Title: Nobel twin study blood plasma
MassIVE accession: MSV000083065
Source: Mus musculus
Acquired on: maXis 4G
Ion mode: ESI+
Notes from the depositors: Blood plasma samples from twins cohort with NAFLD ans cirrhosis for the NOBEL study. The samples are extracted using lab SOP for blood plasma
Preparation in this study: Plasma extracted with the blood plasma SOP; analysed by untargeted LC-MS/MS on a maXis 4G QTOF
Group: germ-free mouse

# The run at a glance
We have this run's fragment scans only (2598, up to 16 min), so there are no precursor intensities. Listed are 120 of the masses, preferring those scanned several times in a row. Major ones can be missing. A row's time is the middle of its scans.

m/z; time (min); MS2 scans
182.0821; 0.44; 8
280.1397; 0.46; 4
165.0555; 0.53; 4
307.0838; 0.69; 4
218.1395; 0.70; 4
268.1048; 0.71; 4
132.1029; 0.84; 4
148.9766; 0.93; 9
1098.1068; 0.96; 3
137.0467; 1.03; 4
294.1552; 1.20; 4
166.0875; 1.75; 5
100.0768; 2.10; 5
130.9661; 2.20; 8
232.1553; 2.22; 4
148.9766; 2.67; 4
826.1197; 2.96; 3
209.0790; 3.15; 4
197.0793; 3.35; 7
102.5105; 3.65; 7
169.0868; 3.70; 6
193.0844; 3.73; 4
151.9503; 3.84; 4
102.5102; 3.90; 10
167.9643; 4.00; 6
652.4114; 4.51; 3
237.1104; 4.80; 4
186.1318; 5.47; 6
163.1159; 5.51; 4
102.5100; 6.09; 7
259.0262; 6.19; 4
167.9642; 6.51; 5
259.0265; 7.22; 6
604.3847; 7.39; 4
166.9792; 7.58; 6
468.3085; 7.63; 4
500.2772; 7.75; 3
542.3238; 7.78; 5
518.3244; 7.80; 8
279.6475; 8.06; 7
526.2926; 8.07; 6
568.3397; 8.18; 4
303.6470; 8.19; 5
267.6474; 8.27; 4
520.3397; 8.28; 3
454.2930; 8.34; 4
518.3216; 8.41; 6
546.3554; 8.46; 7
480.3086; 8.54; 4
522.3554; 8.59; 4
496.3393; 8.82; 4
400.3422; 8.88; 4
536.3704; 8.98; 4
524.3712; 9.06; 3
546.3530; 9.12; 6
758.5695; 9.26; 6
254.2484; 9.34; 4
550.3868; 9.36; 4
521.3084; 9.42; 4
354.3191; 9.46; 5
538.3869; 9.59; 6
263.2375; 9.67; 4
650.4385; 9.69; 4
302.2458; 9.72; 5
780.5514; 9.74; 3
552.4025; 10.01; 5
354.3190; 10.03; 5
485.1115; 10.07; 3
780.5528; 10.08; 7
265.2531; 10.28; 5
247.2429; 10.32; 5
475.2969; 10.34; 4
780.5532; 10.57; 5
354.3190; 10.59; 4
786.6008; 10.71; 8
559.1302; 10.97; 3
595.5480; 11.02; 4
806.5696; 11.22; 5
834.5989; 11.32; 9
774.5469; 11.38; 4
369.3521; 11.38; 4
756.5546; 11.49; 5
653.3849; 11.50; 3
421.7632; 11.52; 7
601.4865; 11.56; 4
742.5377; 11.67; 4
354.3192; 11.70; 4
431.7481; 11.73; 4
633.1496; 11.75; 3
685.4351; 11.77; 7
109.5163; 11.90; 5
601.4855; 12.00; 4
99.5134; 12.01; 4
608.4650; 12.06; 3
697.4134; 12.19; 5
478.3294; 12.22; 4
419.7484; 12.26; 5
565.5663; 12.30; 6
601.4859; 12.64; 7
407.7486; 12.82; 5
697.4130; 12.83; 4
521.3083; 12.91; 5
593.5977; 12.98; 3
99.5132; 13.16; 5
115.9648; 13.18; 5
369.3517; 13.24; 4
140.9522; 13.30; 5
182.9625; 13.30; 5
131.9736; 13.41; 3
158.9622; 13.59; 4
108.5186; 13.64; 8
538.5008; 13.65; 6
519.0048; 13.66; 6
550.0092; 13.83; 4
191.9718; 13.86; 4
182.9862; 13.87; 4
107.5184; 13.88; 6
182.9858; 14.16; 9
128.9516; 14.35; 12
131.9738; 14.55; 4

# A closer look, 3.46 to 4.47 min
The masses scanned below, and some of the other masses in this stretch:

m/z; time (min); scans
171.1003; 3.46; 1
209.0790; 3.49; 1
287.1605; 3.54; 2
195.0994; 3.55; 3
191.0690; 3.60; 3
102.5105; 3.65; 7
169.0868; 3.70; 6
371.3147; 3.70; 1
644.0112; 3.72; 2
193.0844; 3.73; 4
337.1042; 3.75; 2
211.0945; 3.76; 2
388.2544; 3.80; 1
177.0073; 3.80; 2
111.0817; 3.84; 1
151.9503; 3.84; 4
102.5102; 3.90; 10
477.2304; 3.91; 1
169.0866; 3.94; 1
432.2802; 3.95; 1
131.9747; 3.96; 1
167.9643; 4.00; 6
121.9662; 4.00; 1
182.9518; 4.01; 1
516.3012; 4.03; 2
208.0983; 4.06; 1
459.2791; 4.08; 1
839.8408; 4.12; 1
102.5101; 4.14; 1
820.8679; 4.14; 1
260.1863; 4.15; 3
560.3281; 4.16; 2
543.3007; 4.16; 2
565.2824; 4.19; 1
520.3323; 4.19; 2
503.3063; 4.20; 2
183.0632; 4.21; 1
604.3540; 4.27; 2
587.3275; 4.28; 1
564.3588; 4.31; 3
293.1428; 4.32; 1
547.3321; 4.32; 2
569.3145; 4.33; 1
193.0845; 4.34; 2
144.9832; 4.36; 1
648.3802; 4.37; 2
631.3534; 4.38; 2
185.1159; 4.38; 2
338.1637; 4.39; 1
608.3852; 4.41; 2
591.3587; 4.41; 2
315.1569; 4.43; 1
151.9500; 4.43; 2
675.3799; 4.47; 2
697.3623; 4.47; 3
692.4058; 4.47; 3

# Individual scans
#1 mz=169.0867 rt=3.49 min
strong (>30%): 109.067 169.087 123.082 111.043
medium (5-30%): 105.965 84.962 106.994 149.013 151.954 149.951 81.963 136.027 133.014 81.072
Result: Mass differences fit CH2O2 to 123.082, C2H4O2 to 109.067. The ion is C9H13O3+. This scan alone may not settle the call. Some main peaks are unassigned, so the spectrum may be mixed.

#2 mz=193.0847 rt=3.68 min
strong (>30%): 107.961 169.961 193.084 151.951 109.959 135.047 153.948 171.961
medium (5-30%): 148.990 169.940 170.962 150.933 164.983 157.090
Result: Likely inorganic or metal-containing ion. Estimated probability 0.80.

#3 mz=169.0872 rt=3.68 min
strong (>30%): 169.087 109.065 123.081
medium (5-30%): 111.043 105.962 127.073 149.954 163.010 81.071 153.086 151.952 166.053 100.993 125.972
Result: Mass differences fit CH2O2 to 123.081. No formula scored well. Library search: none.

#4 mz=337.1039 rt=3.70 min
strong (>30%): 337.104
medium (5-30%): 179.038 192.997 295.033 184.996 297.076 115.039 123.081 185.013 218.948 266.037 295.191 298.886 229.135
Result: No formula scored well. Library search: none.

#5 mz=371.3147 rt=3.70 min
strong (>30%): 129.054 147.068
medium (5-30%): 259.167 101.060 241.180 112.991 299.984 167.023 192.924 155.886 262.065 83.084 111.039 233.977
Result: Ion formula probably C22H43O4+. This scan alone may not settle the call. Some main peaks are unassigned, so the spectrum may be mixed.

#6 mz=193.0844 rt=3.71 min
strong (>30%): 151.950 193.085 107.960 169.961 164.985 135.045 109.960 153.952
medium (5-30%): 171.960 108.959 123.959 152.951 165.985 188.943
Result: Likely inorganic or metal-containing ion. Estimated probability 0.80.

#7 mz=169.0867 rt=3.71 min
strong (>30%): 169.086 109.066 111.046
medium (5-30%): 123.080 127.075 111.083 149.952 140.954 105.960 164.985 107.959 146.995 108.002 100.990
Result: Mass differences fit C2H4O2 to 109.066. Ion formula probably C9H13O3+. This scan alone may not settle the call.

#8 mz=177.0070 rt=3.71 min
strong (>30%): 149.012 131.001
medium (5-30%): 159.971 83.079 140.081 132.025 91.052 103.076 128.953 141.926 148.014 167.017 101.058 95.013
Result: Likely metal adduct ion. This scan alone may not settle the call. Estimated probability 0.95.

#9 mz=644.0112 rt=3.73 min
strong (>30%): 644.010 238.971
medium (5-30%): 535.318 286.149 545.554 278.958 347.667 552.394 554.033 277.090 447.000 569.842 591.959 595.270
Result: Likely inorganic or metal-containing ion. Estimated probability 0.65.

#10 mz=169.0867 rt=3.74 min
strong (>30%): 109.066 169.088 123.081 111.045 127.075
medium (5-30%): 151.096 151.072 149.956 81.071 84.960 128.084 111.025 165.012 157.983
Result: Mass differences fit CH2O2 to 123.081, C2H4O2 to 109.066. Fragment formulas: 123.081 C8H11O+, 111.045 C6H7O2+, 109.066 C7H9O+. C9H13O3+; most likely C9H12O3 as [M+H]+. No structure assigned. Estimated probability 0.84.

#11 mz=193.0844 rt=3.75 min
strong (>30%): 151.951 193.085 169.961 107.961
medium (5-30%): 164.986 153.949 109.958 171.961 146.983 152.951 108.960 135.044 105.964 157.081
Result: Likely inorganic or metal-containing ion. Estimated probability 0.80.

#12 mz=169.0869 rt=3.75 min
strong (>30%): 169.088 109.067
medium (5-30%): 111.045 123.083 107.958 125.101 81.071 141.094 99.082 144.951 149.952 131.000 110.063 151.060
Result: Mass differences fit CH2O2 to 123.083, C2H4O2 to 109.067. Ion formula probably C9H13O3+. This scan alone may not settle the call.

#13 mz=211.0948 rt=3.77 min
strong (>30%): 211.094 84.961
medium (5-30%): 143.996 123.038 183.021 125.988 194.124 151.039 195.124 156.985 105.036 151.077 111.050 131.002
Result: No formula scored well. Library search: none.

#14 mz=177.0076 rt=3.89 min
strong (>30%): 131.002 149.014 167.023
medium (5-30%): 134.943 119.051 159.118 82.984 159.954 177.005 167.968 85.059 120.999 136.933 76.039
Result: Mass differences fit CO to 149.014. No formula scored well. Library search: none.

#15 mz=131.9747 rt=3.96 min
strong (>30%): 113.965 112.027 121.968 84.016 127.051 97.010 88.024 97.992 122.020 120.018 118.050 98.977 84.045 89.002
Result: Mass differences fit H2O to 113.965. No formula scored well. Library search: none.

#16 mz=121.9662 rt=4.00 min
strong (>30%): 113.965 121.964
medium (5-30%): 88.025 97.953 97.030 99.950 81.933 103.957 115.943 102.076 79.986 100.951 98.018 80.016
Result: Likely inorganic or metal-containing ion. Estimated probability 0.65.

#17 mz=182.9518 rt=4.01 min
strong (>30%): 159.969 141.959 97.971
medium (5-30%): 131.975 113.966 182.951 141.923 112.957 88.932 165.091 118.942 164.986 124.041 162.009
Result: Likely inorganic or metal-containing ion. Estimated probability 0.80.

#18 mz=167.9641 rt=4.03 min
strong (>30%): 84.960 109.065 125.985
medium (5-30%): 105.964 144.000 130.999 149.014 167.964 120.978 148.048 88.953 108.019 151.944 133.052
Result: Likely inorganic or metal-containing ion. This scan alone may not settle the call. Estimated probability 0.78.

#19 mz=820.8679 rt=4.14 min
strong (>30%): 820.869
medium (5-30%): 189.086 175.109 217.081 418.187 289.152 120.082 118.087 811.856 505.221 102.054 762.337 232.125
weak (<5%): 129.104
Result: No formula scored well. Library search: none.

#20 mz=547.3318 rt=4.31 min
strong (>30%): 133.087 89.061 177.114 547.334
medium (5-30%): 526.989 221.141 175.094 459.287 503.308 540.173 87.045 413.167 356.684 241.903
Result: [M+H]+ of C24H50O13, probably dodecaethylene glycol, OCCOCCOCCOCCOCCOCCOCCOCCOCCOCCOCCOCCO. Estimated probability 0.82.
Possible structures for C24H50O13 [M+H]+ (probability): 0.82 dodecaethylene glycol, OCCOCCOCCOCCOCCOCCOCCOCCOCCOCCOCCOCCO; 0.18 none of these

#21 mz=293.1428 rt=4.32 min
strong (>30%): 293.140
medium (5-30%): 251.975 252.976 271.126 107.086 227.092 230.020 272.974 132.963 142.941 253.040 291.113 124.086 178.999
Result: No formula scored well. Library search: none.

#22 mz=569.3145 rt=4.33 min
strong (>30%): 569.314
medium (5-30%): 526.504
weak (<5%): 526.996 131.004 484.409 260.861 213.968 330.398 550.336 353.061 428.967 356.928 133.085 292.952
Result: Elutes with scan 20, and together they fit one molecule, C24H50O13, as [M+H]+ there and [M+Na]+ here. The ion is then C24H50NaO13+.

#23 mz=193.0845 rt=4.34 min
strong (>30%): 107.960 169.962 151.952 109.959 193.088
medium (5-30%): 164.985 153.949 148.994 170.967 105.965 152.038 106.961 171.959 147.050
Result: Likely inorganic or metal-containing ion. Estimated probability 0.80.

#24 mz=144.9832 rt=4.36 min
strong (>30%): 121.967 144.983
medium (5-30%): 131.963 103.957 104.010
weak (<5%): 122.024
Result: Likely chromium adduct ion: CrC2H7NO3+. Estimated probability 0.86.

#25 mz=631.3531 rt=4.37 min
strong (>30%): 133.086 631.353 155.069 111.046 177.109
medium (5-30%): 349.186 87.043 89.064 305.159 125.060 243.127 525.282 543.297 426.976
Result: Ion formula probably C28H55O15+. This scan alone may not settle the call.

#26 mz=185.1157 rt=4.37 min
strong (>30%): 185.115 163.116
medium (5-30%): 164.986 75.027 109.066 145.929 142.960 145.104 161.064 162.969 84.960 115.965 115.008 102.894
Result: No formula scored well. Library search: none.

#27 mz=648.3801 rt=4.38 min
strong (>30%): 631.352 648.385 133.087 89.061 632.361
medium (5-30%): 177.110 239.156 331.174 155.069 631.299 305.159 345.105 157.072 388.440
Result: Ion formula probably C28H58NO15+. This scan alone may not settle the call.

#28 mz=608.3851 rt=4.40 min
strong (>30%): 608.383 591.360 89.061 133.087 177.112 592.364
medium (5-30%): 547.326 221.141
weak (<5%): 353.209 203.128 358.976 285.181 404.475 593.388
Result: Mass differences fit NH3 to 591.360. No formula scored well. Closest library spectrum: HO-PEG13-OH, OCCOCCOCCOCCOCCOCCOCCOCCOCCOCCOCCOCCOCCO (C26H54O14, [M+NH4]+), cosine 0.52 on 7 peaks; too weak to name it.

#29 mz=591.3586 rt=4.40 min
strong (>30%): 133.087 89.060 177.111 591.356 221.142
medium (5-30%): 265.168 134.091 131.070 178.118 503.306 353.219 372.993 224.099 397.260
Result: No formula scored well. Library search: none.

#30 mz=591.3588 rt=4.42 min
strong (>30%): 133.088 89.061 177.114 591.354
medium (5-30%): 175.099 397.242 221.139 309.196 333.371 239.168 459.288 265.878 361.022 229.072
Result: Fragments: 229.072 C10H13O6+, 221.139 C10H21O5+, 89.061 C4H9O2+. The ion is C26H55O14+. Some main peaks are unassigned, so the spectrum may be mixed.

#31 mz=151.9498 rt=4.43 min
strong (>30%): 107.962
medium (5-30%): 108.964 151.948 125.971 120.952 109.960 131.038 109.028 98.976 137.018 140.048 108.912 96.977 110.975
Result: Likely inorganic or metal-containing ion. Estimated probability 0.65.

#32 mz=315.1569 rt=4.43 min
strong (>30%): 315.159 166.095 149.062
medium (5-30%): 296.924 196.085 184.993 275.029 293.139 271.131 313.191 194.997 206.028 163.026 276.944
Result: Ion formula probably C17H24NaO4+. This ion alone may not settle the call. Some main peaks are unassigned, so the spectrum may be mixed.

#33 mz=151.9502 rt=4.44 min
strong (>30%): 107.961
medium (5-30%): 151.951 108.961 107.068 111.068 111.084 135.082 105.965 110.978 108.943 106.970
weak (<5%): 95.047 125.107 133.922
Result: Likely inorganic or metal-containing ion. This scan alone may not settle the call. Estimated probability 0.77.

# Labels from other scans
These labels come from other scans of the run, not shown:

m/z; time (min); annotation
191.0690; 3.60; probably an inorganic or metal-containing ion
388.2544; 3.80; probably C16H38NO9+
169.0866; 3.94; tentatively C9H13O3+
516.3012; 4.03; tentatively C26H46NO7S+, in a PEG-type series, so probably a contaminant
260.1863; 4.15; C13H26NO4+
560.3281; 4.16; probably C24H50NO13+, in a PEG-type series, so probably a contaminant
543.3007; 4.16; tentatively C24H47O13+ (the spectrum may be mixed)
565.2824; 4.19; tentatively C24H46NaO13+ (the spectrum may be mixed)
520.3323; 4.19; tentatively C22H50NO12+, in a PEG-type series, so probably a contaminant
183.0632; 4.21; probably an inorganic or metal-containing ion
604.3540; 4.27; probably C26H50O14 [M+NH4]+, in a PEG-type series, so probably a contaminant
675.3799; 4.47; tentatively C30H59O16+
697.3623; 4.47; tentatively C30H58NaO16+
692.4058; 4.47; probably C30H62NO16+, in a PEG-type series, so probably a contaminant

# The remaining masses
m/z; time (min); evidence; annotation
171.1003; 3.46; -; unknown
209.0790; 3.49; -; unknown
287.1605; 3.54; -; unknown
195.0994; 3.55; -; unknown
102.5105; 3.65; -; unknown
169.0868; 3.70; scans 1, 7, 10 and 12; probably C9H12O3 [M+H]+
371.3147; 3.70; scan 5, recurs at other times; tentatively C22H43O4+ (the spectrum may be mixed) (perhaps background, or a peak's tail)
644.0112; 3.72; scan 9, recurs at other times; probably an inorganic or metal-containing ion (perhaps background, or a peak's tail)
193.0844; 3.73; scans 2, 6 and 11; probably an inorganic or metal-containing ion
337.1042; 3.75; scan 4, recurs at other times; unknown (perhaps background, or a peak's tail)
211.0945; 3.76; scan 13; unknown
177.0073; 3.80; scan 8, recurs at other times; probably a metal adduct ion (perhaps background, or a peak's tail)
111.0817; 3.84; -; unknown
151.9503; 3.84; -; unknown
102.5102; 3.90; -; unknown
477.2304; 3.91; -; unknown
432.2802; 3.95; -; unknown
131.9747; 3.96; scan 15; unknown
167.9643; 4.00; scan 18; probably an inorganic or metal-containing ion
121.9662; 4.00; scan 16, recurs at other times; probably an inorganic or metal-containing ion (perhaps background, or a peak's tail)
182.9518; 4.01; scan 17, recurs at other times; probably an inorganic or metal-containing ion (perhaps background, or a peak's tail)
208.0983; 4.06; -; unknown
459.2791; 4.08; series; likely an ethoxylated polymer, one of a series 44.026 Da apart in neutral mass
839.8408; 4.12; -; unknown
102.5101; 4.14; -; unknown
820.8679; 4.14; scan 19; unknown
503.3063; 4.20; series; likely an ethoxylated polymer, one of a series 44.026 Da apart in neutral mass
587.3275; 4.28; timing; probably [M+H]+ of the molecule that gives 604.3540 (C26H50O14), in a PEG-type series, so probably a contaminant
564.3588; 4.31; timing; probably [M+NH4]+ of the molecule that gives 547.3321 (likely dodecaethylene glycol), usually a lab contaminant
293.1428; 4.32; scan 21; unknown
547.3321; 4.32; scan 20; likely dodecaethylene glycol, C24H50O13 [M+H]+, usually a lab contaminant
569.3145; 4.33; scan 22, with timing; probably [M+Na]+ of the molecule that gives 547.3321 (likely dodecaethylene glycol), usually a lab contaminant
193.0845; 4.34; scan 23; probably an inorganic or metal-containing ion
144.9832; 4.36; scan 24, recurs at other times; probably a chromium adduct ion (perhaps background, or a peak's tail)
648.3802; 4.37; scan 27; tentatively C28H58NO15+, in a PEG-type series, so probably a contaminant
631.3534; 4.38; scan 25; tentatively C28H55O15+
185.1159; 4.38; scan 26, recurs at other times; unknown (perhaps background, or a peak's tail)
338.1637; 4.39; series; likely an ethoxylated polymer, one of a series 44.026 Da apart in neutral mass
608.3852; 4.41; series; likely an ethoxylated polymer, one of a series 44.026 Da apart in neutral mass
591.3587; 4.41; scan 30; probably C26H55O14+ (the spectrum may be mixed), in a PEG-type series, so probably a contaminant
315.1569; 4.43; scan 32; tentatively C17H24NaO4+ (the spectrum may be mixed)
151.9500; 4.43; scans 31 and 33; probably an inorganic or metal-containing ion

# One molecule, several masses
- At 4.27 min, 2 masses probably come from one molecule, C26H50O14, in a PEG-type series, so probably a contaminant: 604.3540 [M+NH4]+ and 587.3275 [M+H]+.
- At 4.32 min, 3 masses probably come from one molecule, likely dodecaethylene glycol (C24H50O13), usually a lab contaminant: 547.3321 [M+H]+, 569.3145 [M+Na]+ and 564.3588 [M+NH4]+.